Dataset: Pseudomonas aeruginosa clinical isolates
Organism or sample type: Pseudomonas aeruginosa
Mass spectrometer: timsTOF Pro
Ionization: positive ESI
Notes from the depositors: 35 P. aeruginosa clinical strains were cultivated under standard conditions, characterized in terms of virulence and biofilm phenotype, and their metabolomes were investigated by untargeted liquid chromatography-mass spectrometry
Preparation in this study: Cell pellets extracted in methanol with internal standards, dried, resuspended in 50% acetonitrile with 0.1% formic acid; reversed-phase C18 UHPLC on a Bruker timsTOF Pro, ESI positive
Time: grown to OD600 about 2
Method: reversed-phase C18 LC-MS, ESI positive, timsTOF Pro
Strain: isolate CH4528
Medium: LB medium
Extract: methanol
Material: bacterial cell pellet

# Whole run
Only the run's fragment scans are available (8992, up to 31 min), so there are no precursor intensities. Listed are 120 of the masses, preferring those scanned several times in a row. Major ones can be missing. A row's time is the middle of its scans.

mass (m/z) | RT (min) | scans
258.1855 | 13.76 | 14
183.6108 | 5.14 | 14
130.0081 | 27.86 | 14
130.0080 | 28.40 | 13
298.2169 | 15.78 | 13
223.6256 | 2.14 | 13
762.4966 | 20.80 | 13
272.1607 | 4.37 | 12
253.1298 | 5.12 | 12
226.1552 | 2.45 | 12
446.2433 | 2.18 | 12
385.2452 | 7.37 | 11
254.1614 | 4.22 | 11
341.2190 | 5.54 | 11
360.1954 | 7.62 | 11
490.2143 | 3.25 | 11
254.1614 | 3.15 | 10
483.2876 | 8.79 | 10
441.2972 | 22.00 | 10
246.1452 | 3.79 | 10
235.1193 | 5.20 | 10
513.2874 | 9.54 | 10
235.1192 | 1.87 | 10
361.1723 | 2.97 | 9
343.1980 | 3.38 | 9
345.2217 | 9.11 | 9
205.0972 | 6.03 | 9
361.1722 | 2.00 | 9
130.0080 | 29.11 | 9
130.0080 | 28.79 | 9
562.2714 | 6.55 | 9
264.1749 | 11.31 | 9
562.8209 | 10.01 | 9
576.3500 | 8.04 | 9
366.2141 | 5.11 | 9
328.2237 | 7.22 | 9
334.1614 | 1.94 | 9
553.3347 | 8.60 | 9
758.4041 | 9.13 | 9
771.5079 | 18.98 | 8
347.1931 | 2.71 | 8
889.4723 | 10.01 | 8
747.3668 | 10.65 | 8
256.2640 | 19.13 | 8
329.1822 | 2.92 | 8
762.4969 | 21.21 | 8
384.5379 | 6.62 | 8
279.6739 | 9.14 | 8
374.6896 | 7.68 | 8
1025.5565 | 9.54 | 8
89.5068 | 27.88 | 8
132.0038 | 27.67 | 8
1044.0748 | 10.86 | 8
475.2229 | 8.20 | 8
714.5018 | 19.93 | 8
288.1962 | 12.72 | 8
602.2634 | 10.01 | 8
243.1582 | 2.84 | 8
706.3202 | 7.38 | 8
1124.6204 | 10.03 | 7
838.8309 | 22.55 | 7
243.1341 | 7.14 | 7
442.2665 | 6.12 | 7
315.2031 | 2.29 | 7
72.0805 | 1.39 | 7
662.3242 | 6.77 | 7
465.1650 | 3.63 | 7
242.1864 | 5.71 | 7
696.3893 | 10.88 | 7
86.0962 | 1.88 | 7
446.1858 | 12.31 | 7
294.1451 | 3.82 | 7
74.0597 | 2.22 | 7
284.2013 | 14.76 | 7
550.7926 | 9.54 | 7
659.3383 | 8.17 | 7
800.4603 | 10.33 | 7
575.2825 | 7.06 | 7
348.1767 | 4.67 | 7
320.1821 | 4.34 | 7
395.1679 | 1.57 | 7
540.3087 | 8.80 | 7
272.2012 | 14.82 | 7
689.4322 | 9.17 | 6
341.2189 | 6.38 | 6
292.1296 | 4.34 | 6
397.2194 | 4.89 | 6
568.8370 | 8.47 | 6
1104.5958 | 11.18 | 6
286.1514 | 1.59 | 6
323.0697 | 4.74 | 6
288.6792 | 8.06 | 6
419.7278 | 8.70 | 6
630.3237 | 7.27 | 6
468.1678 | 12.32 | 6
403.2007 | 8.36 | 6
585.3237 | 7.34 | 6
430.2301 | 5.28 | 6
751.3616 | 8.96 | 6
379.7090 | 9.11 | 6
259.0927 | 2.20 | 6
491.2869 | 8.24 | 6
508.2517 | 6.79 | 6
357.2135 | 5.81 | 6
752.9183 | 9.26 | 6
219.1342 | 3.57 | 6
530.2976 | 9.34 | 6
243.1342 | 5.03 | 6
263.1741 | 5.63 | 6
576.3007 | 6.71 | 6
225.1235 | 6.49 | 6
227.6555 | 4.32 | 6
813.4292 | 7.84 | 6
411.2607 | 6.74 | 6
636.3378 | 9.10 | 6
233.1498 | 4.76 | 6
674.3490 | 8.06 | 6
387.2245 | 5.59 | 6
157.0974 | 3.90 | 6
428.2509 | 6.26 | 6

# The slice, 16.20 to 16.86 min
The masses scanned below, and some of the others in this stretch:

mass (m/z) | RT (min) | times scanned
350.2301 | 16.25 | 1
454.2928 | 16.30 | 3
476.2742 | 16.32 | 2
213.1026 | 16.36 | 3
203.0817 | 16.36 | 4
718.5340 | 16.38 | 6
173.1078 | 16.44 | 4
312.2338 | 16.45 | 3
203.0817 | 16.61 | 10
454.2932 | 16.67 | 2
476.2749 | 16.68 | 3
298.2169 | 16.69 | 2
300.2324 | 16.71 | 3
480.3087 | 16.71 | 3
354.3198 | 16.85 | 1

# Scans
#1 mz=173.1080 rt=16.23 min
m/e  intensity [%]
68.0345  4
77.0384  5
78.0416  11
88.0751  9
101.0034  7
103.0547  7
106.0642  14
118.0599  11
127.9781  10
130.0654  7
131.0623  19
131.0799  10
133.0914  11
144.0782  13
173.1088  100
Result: Best ion formula, uncertain: C11H13N2+. A better scan would help confirm this.

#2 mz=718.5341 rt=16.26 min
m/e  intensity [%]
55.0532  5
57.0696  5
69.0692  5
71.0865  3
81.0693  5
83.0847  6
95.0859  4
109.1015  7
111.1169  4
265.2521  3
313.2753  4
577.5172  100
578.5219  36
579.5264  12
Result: Neutral losses: C2H8NO4P to 577.5172. Fragments with one fitting formula: 109.1015 C8H13+.

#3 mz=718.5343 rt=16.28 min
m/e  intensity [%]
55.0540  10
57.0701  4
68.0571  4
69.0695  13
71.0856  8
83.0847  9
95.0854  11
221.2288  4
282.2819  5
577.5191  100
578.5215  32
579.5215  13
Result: Fragments with one fitting formula: 95.0854 C7H11+, 71.0856 C5H11+, 69.0695 C5H9+, 55.0540 C4H7+.

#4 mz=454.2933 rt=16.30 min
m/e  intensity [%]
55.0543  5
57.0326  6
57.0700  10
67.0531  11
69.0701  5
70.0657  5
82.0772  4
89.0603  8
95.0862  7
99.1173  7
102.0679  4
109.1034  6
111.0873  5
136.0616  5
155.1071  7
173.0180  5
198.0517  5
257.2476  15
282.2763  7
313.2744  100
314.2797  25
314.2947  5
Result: LPE 16:0, C21H44NO7P, [M+H]+; lysophosphatidylethanolamine by its class-specific fragments. Branching and the place of the chain on the backbone are not determined.
Fragment ions:
313.2744 C19H37O3+
257.2476 C16H33O2+
155.1071 C9H15O2+
136.0616 C4H10NO4+
99.1173 C7H15+
95.0862 C7H11+
89.0603 C4H9O2+
70.0657 C4H8N+
69.0701 C5H9+
57.0700 C4H9+
55.0543 C4H7+

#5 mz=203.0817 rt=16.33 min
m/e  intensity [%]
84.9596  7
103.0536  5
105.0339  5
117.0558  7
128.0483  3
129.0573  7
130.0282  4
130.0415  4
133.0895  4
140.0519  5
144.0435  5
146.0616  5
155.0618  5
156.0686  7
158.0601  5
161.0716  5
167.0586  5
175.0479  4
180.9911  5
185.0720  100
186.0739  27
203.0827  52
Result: Likely Vasicinone, O=c1c2ccccc2nc2n1CCC2O (C11H10N2O2, [M+H]+). A better scan would help confirm this.
Ranked candidates for C11H10N2O2 [M+H]+:
Vasicinone, O=c1c2ccccc2nc2n1CCC2O 0.83
none of these 0.17
Fragment ions:
203.0827 C11H11N2O2+ precursor
185.0720 C11H9N2O+ (H2O lost)
161.0716 C9H9N2O+ (C2H2O lost)
158.0601 C10H8NO+ (CH3NO lost)
105.0339 C7H5O+ (C4H6N2O lost)
103.0536 C8H7+

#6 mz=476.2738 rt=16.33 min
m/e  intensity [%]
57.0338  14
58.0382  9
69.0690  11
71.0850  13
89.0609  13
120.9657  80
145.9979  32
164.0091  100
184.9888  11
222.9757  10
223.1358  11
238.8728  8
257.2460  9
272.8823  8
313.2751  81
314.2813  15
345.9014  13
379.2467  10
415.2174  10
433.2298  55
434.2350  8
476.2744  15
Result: Appears at about the same time as scan 4, and together they fit one molecule, C21H44NO7P, as [M+H]+ there and [M+Na]+ here. Tentatively the lipid LPE 16:0 (C21H44NO7P, [M+Na]+). A better scan would help confirm this.
Fragment ions:
476.2744 C21H44NNaO7P+ precursor
313.2751 C19H37O3+
223.1358 C16H17N+•
164.0091 C2H8NNaO4P+
145.9979 C2H6NNaO3P+
71.0850 C5H11+
57.0338 C3H5O+

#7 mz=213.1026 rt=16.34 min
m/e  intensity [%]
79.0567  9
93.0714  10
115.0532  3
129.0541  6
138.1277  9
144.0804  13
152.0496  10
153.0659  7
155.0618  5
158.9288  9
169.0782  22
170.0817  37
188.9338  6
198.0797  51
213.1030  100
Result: Composition C13H13N2O+; not identified further. A better scan would help confirm this.

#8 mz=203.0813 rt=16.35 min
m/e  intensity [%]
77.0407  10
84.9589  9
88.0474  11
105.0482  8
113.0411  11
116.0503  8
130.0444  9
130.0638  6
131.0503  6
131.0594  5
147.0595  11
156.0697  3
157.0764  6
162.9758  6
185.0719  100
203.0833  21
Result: Likely Vasicinone, O=c1c2ccccc2nc2n1CCC2O (C11H10N2O2, [M+H]+). A better scan would help confirm this.
Ranked candidates for C11H10N2O2 [M+H]+:
Vasicinone, O=c1c2ccccc2nc2n1CCC2O 0.83
none of these 0.17
Fragment ions:
203.0833 C11H11N2O2+ precursor
185.0719 C11H9N2O+ (H2O lost)
157.0764 C10H9N2+ (CH2O2 lost)
116.0503 C8H6N+ (C3H5NO2 lost)

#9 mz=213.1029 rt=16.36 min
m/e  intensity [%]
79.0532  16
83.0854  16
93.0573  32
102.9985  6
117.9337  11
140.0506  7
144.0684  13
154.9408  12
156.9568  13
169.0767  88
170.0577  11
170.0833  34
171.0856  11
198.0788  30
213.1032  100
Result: Ion C13H13N2O+, likely [M+H]+ of C13H12N2O; structure open.
Ranked candidates for C13H12N2O [M+H]+:
Harmine, COc1ccc2c(c1)[nH]c1c(C)nccc12 0.29
6-Methoxyharman, COc1ccc2[nH]c3c(C)nccc3c2c1 0.10
none of these 0.61
Fragment ions:
213.1032 C13H13N2O+ precursor
198.0788 C12H10N2O+•
170.0833 C11H10N2+•
169.0767 C11H9N2+ (C2H4O lost)
144.0684 C9H8N2+•
140.0506 C10H6N+ (C3H7NO lost)
93.0573 C6H7N+•

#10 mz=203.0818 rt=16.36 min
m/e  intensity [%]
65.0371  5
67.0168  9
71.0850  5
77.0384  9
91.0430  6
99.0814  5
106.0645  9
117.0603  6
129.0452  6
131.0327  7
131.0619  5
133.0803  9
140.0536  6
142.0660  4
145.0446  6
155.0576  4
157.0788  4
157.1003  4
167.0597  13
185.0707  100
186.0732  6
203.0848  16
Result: Likely Vasicinone, O=c1c2ccccc2nc2n1CCC2O (C11H10N2O2, [M+H]+).
Ranked candidates for C11H10N2O2 [M+H]+:
Vasicinone, O=c1c2ccccc2nc2n1CCC2O 0.71
none of these 0.29
Fragment ions:
185.0707 C11H9N2O+ (H2O lost)
167.0597 C11H7N2+ (2 H2O lost)
142.0660 C10H8N+ (CH3NO2 lost)
129.0452 C8H5N2+ (C3H6O2 lost)
106.0645 C7H8N+ (C4H3NO2 lost)
77.0384 C6H5+ phenyl

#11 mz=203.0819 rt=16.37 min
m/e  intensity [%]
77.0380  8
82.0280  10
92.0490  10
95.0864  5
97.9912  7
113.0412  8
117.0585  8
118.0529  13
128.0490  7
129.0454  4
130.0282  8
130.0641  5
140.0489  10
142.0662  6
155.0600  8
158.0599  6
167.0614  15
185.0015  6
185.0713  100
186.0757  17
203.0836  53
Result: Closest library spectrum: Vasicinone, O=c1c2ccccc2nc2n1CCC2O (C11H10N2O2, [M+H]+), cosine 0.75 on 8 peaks; too weak to name it. Ranked ion formulas (unconfirmed): C11H11N2O2+, score 0.91. Top candidate: [M+H]+ of C11H10N2O2. If C11H11N2O2+: fragment formulas: 185.0713 C11H9N2O+, 167.0614 C11H7N2+, 158.0599 C10H8NO+, 155.0600 C10H7N2+, 142.0662 C10H8N+, 140.0489 C10H6N+, 129.0454 C8H5N2+, 128.0490 C9H6N+, 92.0490 C6H6N+, 82.0280 C4H4NO+, 77.0380 C6H5+. Neutral losses: H2O to 185.0713, 2 H2O to 167.0614.

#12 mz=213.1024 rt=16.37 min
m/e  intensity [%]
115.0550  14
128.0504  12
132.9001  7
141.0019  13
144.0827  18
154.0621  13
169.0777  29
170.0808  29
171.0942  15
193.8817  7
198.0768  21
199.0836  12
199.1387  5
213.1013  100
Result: Composition C13H13N2O+; not identified further. Much of the strong signal is not assigned to this ion.

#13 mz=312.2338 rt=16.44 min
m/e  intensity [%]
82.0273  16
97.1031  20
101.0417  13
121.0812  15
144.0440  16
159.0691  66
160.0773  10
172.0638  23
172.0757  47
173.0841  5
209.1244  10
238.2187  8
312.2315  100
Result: Composition C21H30NO+; not identified further. A better scan would help confirm this.

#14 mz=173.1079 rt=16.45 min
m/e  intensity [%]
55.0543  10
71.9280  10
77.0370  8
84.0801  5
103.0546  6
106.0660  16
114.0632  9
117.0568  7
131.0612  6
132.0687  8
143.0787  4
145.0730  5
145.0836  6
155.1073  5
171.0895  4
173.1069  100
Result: Best ion formula, uncertain: C11H13N2+. A better scan would help confirm this.
Fragment ions:
173.1069 C11H13N2+ precursor
132.0687 C8H8N2+•
131.0612 C8H7N2+ (C3H6 lost)
117.0568 C8H7N+•
106.0660 C7H8N+ (C4H5N lost)
103.0546 C8H7+ (C3H6N2 lost)
84.0801 C5H10N+ (C6H3N lost)
55.0543 C4H7+

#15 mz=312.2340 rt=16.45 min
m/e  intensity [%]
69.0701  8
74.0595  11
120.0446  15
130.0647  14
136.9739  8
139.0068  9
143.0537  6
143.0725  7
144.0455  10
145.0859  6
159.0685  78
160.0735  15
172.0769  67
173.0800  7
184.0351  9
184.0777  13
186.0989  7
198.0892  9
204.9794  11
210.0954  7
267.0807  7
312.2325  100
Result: Fragments with one fitting formula: 74.0595 C3H8NO+, 69.0701 C5H9+.

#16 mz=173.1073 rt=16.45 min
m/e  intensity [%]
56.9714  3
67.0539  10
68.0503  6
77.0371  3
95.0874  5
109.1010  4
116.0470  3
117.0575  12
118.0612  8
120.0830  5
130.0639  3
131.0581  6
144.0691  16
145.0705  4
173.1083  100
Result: Composition C11H13N2+; not identified further.

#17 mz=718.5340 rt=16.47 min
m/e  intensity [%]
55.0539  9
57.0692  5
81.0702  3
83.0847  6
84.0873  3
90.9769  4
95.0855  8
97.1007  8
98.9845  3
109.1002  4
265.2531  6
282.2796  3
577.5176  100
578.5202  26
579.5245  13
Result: Fragments with one fitting formula: 97.1007 C7H13+, 95.0855 C7H11+, 55.0539 C4H7+.

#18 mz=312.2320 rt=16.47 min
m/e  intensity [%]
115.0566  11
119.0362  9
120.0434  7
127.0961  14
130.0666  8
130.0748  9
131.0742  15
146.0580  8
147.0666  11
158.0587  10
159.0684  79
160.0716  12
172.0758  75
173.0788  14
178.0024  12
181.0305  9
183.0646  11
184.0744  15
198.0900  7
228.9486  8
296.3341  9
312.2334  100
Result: Ion C21H30NO+, likely [M+H]+ of C21H29NO; structure open.

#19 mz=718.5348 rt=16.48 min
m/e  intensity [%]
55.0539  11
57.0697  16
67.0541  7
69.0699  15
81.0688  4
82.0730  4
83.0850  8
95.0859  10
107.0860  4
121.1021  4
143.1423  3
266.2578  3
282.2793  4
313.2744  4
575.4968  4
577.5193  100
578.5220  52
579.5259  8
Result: Fragments with one fitting formula: 95.0859 C7H11+, 83.0850 C6H11+, 69.0699 C5H9+, 67.0541 C5H7+, 57.0697 C4H9+, 55.0539 C4H7+.

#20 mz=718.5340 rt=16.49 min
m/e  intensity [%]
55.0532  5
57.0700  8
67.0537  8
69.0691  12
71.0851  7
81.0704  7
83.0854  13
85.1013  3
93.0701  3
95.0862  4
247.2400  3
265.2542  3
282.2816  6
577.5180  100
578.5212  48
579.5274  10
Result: Fragments with one fitting formula: 83.0854 C6H11+, 81.0704 C6H9+, 71.0851 C5H11+, 67.0537 C5H7+, 57.0700 C4H9+.

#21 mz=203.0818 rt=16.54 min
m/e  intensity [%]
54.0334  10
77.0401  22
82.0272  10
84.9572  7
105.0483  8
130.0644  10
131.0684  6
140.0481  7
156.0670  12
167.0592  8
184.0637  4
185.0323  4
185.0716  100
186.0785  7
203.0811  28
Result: Likely Vasicinone, O=c1c2ccccc2nc2n1CCC2O (C11H10N2O2, [M+H]+). A better scan would help confirm this.
Ranked candidates for C11H10N2O2 [M+H]+:
Vasicinone, O=c1c2ccccc2nc2n1CCC2O 0.81
none of these 0.19
Fragment ions:
203.0811 C11H11N2O2+ precursor
185.0716 C11H9N2O+ (H2O lost)
130.0644 C9H8N+ (C2H3NO2 lost)
54.0334 C3H4N+

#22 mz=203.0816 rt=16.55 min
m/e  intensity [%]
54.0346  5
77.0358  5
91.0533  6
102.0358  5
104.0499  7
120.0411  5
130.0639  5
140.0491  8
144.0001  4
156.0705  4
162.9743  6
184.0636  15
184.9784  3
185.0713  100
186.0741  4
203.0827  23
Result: Tentatively Vasicinone, O=c1c2ccccc2nc2n1CCC2O (C11H10N2O2, [M+H]+).
Ranked candidates for C11H10N2O2 [M+H]+:
Vasicinone, O=c1c2ccccc2nc2n1CCC2O 0.63
none of these 0.37
Fragment ions:
203.0827 C11H11N2O2+ precursor
185.0713 C11H9N2O+ (H2O lost)
184.0636 C11H8N2O+•
140.0491 C10H6N+ (CH5NO2 lost)
104.0499 C7H6N+ (C4H5NO2 lost)
54.0346 C3H4N+

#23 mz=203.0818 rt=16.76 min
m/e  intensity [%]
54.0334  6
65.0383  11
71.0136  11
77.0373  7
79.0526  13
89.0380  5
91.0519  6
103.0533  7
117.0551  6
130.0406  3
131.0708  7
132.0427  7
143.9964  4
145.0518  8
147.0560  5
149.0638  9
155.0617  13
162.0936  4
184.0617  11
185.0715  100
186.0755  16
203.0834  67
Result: Ranked ion formulas (unconfirmed): C11H11N2O2+, score 0.98. Top candidate: [M+H]+ of C11H10N2O2. If C11H11N2O2+: fragments: 185.0715 C11H9N2O+, 147.0560 C8H7N2O+, 89.0380 C7H5+, 71.0136 C3H3O2+, 65.0383 C5H5+, 54.0334 C3H4N+. Neutral losses: H2O to 185.0715.

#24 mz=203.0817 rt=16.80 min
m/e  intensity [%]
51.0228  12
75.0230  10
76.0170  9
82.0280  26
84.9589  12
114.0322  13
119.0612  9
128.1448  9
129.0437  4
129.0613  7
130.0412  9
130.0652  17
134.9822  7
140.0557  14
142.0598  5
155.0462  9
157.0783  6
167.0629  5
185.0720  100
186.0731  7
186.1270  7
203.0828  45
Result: Likely Vasicinone, O=c1c2ccccc2nc2n1CCC2O (C11H10N2O2, [M+H]+).
Ranked candidates for C11H10N2O2 [M+H]+:
Vasicinone, O=c1c2ccccc2nc2n1CCC2O 0.71
none of these 0.29
Fragment ions:
203.0828 C11H11N2O2+ precursor
185.0720 C11H9N2O+ (H2O lost)
130.0652 C9H8N+ (C2H3NO2 lost)
119.0612 C7H7N2+ (C4H4O2 lost)
82.0280 C4H4NO+
51.0228 C4H3+

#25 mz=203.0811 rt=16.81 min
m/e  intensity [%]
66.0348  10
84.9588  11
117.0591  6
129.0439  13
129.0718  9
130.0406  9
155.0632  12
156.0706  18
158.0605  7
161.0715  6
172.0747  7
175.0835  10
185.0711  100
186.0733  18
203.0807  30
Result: Best ion formula, uncertain: C11H11N2O2+.
Fragment ions:
203.0807 C11H11N2O2+ precursor
185.0711 C11H9N2O+ (H2O lost)
161.0715 C9H9N2O+ (C2H2O lost)
158.0605 C10H8NO+ (CH3NO lost)
66.0348 C4H4N+

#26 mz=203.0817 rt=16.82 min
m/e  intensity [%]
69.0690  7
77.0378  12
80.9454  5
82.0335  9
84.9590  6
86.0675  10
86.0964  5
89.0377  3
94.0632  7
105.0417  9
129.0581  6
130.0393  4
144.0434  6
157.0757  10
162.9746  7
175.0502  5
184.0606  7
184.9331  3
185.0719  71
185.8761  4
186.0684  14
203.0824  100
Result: Likely Vasicinone, O=c1c2ccccc2nc2n1CCC2O (C11H10N2O2, [M+H]+).
Ranked candidates for C11H10N2O2 [M+H]+:
Vasicinone, O=c1c2ccccc2nc2n1CCC2O 0.71
none of these 0.29
Fragment ions:
203.0824 C11H11N2O2+ precursor
185.0719 C11H9N2O+ (H2O lost)
175.0502 C9H7N2O2+ (C2H4 lost)
157.0757 C10H9N2+ (CH2O2 lost)
77.0378 C6H5+ phenyl

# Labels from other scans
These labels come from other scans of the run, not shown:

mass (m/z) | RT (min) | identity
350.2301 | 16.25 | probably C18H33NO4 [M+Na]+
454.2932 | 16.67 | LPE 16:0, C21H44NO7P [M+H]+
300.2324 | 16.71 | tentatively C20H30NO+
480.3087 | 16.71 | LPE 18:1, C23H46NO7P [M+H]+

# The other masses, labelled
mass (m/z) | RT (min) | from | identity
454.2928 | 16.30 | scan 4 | LPE 16:0, C21H44NO7P [M+H]+
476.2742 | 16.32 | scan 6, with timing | probably [M+Na]+ of the molecule that gives 454.2928 (LPE 16:0)
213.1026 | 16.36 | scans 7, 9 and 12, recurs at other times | probably C13H12N2O [M+H]+ (perhaps background, or a peak's tail)
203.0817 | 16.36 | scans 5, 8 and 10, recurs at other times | likely Vasicinone, C11H10N2O2 [M+H]+ (perhaps background, or a peak's tail)
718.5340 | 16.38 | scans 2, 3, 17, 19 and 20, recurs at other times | no label (perhaps background, or a peak's tail)
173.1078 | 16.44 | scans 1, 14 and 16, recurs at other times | tentatively C11H13N2+ (perhaps background, or a peak's tail)
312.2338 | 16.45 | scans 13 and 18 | probably C21H29NO [M+H]+
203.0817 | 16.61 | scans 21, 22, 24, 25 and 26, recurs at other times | likely Vasicinone, C11H10N2O2 [M+H]+ (perhaps background, or a peak's tail)
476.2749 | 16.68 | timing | probably [M+Na]+ of the molecule that gives 454.2932 (LPE 16:0)
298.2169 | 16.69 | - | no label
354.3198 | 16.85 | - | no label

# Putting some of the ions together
- At 16.30 min, 2 masses probably come from one molecule, LPE 16:0 (C21H44NO7P): 454.2928 [M+H]+ and 476.2742 [M+Na]+.
- At 16.67 min, 2 masses probably come from one molecule, LPE 16:0 (C21H44NO7P): 454.2932 [M+H]+ and 476.2749 [M+Na]+.